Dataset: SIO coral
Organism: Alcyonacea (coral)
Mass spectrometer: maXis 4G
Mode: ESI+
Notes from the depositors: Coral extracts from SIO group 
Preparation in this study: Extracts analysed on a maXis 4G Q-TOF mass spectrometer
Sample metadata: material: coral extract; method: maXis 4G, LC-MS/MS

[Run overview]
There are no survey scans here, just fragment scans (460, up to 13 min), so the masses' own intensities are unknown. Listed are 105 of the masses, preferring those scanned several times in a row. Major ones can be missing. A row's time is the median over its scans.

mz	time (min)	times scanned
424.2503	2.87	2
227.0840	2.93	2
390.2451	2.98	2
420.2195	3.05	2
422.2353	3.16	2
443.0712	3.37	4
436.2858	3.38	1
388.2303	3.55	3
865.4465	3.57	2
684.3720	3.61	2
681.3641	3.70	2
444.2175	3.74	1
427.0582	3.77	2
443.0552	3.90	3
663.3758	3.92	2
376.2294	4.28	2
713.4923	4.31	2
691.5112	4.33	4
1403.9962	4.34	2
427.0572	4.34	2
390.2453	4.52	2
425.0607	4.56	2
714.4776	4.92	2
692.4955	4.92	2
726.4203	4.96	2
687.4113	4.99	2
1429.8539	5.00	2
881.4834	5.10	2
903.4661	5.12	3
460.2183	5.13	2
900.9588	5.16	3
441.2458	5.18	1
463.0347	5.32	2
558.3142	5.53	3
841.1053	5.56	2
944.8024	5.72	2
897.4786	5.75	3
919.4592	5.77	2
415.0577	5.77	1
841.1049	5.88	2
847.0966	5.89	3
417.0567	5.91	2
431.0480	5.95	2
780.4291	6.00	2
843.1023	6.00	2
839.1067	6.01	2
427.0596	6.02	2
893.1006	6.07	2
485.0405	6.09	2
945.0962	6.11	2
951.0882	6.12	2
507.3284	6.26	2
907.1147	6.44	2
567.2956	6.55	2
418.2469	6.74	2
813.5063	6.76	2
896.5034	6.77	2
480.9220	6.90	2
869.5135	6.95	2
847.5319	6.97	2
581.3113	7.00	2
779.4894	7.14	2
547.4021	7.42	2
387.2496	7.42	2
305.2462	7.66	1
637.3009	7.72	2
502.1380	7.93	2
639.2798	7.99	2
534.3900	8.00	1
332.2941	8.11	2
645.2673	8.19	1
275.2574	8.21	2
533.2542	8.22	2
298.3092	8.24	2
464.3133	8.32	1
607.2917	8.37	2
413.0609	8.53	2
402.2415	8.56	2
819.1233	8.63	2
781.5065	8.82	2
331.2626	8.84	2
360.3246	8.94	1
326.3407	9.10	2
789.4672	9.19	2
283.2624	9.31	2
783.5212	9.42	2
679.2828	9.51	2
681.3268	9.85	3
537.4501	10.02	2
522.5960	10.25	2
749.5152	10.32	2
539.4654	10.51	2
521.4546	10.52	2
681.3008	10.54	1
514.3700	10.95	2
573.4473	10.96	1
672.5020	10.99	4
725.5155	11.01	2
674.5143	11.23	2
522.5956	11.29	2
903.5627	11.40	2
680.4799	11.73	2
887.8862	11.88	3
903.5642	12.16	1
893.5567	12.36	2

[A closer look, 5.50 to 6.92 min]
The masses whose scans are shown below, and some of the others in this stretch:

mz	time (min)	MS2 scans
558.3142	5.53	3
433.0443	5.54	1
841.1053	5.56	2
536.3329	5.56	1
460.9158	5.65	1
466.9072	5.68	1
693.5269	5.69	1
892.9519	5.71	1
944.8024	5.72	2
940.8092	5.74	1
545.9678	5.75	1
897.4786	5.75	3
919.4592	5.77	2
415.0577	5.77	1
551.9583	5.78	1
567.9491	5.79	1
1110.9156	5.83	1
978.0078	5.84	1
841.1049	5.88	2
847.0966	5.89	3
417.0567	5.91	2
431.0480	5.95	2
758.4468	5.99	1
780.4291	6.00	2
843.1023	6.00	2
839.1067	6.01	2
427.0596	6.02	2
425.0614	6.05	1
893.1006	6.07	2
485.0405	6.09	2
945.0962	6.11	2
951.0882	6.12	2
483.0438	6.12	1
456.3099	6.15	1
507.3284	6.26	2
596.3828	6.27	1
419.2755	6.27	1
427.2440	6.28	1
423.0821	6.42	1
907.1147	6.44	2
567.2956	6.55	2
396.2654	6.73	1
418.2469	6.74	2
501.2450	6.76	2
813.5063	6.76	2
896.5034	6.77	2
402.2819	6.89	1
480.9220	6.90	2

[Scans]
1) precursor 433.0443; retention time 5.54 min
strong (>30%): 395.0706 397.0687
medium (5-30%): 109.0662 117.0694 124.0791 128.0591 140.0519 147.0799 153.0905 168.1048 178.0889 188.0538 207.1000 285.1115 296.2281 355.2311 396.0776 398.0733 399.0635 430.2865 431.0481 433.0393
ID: Losses from the precursor: HCl to 397.0687. Low-mass fragments fit 117.0694 C9H9+.

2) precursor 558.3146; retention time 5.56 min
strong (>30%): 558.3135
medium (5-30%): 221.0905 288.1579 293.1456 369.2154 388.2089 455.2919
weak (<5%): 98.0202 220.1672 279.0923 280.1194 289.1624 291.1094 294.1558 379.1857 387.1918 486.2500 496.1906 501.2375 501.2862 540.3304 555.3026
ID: Best ion formula, uncertain: C28H45N3NaO7+. A better scan would help confirm this.
Peak formulas, by exact mass: 98.0202 = C2H5NNaO2+ | 220.1672 = C12H23NNaO+ | 221.0905 = C11H13N2O3+ | 280.1194 = C17H16N2O2+• | 288.1579 = C17H22NO3+ | 293.1456 = C13H22N2NaO4+ | 294.1558 = C16H21N3NaO+ | 387.1918 = C21H27N2O5+ | 558.3135 = C28H45N3NaO7+ (precursor)

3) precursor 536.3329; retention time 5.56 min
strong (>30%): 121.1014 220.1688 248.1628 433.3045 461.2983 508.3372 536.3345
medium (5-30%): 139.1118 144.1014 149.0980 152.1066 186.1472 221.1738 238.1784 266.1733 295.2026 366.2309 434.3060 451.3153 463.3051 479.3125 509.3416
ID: Likely formula C28H45N3O7 ([M+H]+, ion C28H46N3O7+).
Peak formulas, by exact mass: 121.1014 = C9H13+ | 139.1118 = C9H15O+ | 144.1014 = C7H14NO2+ | 152.1066 = C9H14NO+ | 220.1688 = C14H22NO+ | 238.1784 = C14H24NO2+ | 248.1628 = C15H22NO2+ | 266.1733 = C15H24NO3+ | 433.3045 = C25H41N2O4+ loss of C3H5NO3 | 451.3153 = C25H43N2O5+ loss of C3H3NO2 | 461.2983 = C26H41N2O5+ loss of C2H5NO2 | 479.3125 = C26H43N2O6+ loss of C2H3NO | 508.3372 = C27H46N3O6+ loss of CO | 536.3345 = C28H46N3O7+ (precursor)
Candidates for C28H45N3O7 [M+H]+, with the chance of each: 13% C#CCCCC1OC(=O)CNC(=O)C(C(C)CC)NC(=O)C(C(C)C)OC(=O)C(C(C)C)NC(=O)C1(C)C | 87% none of these

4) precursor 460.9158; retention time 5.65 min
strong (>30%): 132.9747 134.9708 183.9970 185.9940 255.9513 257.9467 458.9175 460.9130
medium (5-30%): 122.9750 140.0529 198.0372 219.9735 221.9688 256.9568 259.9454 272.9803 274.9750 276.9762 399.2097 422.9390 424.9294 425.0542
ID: Likely inorganic or metal-containing ion.

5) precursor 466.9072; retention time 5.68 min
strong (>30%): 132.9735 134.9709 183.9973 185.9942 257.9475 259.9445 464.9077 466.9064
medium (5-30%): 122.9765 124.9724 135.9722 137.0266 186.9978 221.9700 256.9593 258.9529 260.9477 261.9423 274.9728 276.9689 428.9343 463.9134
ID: Likely inorganic or metal-containing ion.

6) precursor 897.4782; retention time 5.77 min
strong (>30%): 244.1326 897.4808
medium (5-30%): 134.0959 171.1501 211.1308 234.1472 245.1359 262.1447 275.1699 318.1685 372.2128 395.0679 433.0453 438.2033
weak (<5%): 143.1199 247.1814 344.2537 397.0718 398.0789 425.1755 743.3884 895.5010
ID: Likely formula C46H68N6O10S ([M+H]+, ion C46H69N6O10S+). Likely class: Peptidomimetics.
Peak formulas, by exact mass: 134.0959 = C9H12N+ | 234.1472 = C14H20NO2+ | 244.1326 = C15H18NO2+ | 275.1699 = C11H23N4O4+ | 318.1685 = C18H24NO4+ | 344.2537 = C17H34N3O4+ | 372.2128 = C17H30N3O6+ | 897.4808 = C46H69N6O10S+ (precursor)
Candidates for C46H68N6O10S [M+H]+, with the chance of each: 18% carriebowmide sulfone, CCCC1NC(=O)C(C)NC(=O)C(CC(C)C)N(C)C(=O)C(Cc2ccccc2)NC(=O)C(CCS(C)(=O)=O)NC(=O)C(Cc2ccccc2)N(C)C(=O)C(C(C)C)OC(=O)C1C | 82% none of these

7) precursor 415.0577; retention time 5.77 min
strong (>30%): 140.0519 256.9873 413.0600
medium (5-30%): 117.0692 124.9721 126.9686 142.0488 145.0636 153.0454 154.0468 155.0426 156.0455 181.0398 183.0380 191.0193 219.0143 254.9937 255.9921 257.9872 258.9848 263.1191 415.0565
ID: Low-mass fragments fit 142.0488 C6H8NO3+, 117.0692 C9H9+.

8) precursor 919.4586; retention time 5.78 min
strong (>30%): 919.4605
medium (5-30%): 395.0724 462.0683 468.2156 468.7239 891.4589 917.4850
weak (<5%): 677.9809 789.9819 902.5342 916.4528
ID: Comes out with scan 6, and the two masses fit one molecule, C46H68N6O10S, as [M+H]+ there and [M+Na]+ here. The ion is then C46H68N6NaO10S+.
Peak formulas, by exact mass: 891.4589 = C45H68N6NaO9S+ loss of CO | 919.4605 = C46H68N6NaO10S+ (precursor)

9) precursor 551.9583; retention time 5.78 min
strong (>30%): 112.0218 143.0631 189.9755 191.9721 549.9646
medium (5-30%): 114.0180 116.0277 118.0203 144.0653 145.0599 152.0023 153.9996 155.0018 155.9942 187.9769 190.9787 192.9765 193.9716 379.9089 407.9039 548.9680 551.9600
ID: Low-mass fragments fit 145.0599 C5H9N2O3+, 114.0180 C4H4NO3+.

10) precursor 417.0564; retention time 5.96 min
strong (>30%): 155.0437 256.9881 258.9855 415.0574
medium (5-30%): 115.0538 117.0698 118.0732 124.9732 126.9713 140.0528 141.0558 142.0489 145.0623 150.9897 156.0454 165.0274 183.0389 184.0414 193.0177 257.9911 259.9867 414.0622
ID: Low-mass fragments fit 142.0489 C6H8NO3+, 117.0698 C9H9+, 115.0538 C9H7+.

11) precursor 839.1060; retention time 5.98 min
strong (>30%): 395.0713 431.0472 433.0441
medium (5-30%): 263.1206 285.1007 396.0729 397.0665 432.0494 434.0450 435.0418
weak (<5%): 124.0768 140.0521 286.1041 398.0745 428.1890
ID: Best ion formula, uncertain: C34H46Cl6N4NaO2S2+.

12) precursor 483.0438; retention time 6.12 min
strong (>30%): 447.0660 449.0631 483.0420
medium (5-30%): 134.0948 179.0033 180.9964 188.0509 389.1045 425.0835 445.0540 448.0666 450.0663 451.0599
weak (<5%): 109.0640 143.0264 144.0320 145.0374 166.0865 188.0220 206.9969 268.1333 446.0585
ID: Tentatively Barbamide, COC(=CC(=O)N(C)C(Cc1ccccc1)c1nccs1)CC(C)C(Cl)(Cl)Cl (C20H23Cl3N2O2S, [M+Na]+). Likely class: Benzene and substituted derivatives.
Peak formulas, by exact mass: 179.0033 = C5H8ClN2OS+ | 389.1045 = C18H23ClN2NaO2S+ loss of C2Cl2 | 425.0835 = C20H23Cl2N2O2S+ loss of ClNa | 447.0660 = C20H22Cl2N2NaO2S+ loss of HCl | 483.0420 = C20H23Cl3N2NaO2S+ (precursor)
Candidates for C20H23Cl3N2O2S [M+Na]+, with the chance of each: 61% Barbamide, COC(=CC(=O)N(C)C(Cc1ccccc1)c1nccs1)CC(C)C(Cl)(Cl)Cl | 39% none of these

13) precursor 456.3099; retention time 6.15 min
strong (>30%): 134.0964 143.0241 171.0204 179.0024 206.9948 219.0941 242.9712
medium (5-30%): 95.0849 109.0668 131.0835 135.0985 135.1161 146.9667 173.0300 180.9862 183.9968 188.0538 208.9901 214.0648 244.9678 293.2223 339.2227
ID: Low-mass fragments fit 135.1161 C10H15+, 134.0964 C9H12N+, 95.0849 C7H11+.

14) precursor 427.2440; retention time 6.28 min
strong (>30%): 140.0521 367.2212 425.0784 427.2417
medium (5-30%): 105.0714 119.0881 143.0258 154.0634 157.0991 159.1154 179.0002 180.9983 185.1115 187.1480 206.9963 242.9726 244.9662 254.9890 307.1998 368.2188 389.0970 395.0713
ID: Best ion formula, uncertain: C24H36NaO5+. Much of the strong signal is not assigned to this ion.

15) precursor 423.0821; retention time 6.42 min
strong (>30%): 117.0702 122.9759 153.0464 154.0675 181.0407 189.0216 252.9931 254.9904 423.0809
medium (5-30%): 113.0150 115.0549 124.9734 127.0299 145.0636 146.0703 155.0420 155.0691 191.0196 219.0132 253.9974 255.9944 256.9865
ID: Low-mass fragments fit 146.0703 C8H8N3+, 117.0702 C9H9+.

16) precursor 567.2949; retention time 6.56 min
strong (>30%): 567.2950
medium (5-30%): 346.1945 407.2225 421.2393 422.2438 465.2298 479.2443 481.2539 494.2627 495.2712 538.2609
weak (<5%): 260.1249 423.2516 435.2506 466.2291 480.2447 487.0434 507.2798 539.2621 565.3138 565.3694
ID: Likely formula C34H38N4O4 ([M+H]+, ion C34H39N4O4+). Likely class: Tetrapyrroles and derivatives.
Peak formulas, by exact mass: 260.1249 = C13H16N4O2+• | 465.2298 = C31H31NO3+• | 495.2712 = C31H35N4O2+ loss of C3H4O2 | 539.2621 = C32H35N4O4+ loss of C2H4 | 567.2950 = C34H39N4O4+ (precursor)

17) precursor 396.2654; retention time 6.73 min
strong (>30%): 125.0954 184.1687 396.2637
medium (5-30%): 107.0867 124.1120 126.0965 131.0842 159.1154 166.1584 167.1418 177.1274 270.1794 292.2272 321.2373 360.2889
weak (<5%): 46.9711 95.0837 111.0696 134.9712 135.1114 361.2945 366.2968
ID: Losses from the precursor: HCl to 360.2889. Low-mass fragments fit 166.1584 C11H20N+, 124.1120 C8H14N+.

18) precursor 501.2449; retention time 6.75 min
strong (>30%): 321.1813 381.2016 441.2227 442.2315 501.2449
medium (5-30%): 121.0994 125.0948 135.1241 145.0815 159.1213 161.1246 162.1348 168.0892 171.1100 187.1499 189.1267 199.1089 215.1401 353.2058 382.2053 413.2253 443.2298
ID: The ion is C26H38NaO8+.
Peak formulas, by exact mass: 125.0948 = C8H13O+ | 189.1267 = C13H17O+ | 199.1089 = C12H16NaO+ | 215.1401 = C13H20NaO+ | 321.1813 = C20H26NaO2+ loss of C6H12O6 | 353.2058 = C21H30NaO3+ loss of C5H8O5 | 381.2016 = C22H30NaO4+ loss of C4H8O4 | 441.2227 = C24H34NaO6+ loss of C2H4O2 | 501.2449 = C26H38NaO8+ (precursor)

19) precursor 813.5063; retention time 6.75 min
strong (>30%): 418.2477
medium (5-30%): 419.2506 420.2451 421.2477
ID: Best ion formula, uncertain: C46H76Cl2N2NaO4+.
Peak formulas, by exact mass: 420.2451 = C28H35ClN+

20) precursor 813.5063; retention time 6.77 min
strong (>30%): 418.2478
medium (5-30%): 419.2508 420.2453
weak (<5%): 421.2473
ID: Best ion formula, uncertain: C46H76Cl2N2NaO4+.
Peak formulas, by exact mass: 420.2453 = C28H35ClN+

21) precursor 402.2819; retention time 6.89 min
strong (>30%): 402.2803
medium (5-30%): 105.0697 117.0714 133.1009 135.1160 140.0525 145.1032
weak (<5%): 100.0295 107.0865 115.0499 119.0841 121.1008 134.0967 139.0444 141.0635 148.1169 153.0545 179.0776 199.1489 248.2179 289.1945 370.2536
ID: Likely formula C25H39NOS ([M+H]+, ion C25H40NOS+).
Peak formulas, by exact mass: 105.0697 = C8H9+ | 121.1008 = C9H13+ | 133.1009 = C10H13+ | 134.0967 = C9H12N+ | 135.1160 = C10H15+ | 139.0444 = C7H9NS+• | 140.0525 = C7H10NS+ | 145.1032 = C8H17S+ | 370.2536 = C24H36NS+ loss of CH4O | 402.2803 = C25H40NOS+ (precursor)
Candidates, with the chance of each: 46% C=CCC(CCC1(C)CC1C1CC1CCC=CC1CSC(C2CC2C)=N1)OC as [M+H]+ | 6% CC(CCCN=C=S)C1CCC2C3CCC4CC(O)CCC4(C)C3CC(O)C12C as [M+H-H2O]+ | 48% none of these

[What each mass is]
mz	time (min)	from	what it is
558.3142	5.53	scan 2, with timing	probably [M+Na]+ of the molecule that gives 536.3329 (C28H45N3O7)
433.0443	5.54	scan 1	no label
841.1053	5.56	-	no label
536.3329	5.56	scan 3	probably C28H45N3O7 [M+H]+
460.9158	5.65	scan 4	probably an inorganic or metal-containing ion
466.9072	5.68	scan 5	probably an inorganic or metal-containing ion
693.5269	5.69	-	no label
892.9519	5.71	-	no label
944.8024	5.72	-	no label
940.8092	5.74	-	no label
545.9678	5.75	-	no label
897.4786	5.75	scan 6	probably C46H68N6O10S [M+H]+
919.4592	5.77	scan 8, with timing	probably [M+Na]+ of the molecule that gives 897.4786 (C46H68N6O10S)
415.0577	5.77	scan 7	no label
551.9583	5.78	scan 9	no label
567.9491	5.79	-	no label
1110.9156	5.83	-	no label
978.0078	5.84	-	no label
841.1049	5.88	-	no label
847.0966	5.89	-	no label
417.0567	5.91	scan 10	no label
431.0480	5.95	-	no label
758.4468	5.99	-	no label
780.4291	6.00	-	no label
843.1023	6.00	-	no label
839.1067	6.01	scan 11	tentatively C34H46Cl6N4NaO2S2+
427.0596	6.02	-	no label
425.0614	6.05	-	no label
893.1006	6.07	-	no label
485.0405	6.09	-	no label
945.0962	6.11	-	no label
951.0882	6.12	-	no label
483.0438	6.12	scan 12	tentatively Barbamide, C20H23Cl3N2O2S [M+Na]+
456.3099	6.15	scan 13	no label
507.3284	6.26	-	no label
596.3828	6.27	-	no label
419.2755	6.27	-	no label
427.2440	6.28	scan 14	tentatively C24H36NaO5+ (the spectrum may be mixed)
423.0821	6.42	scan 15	no label
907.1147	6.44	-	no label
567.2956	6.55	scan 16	probably C34H38N4O4 [M+H]+
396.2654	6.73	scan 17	no label
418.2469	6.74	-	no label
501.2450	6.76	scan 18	C26H38NaO8+
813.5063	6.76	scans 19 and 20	tentatively C46H76Cl2N2NaO4+
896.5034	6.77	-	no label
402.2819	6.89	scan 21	probably C25H39NOS [M+H]+
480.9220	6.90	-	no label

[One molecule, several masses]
- At 5.56 min, 2 masses probably come from one molecule, C28H45N3O7: 536.3329 [M+H]+ and 558.3142 [M+Na]+.
- At 5.75 min, 2 masses probably come from one molecule, C46H68N6O10S: 897.4786 [M+H]+ and 919.4592 [M+Na]+.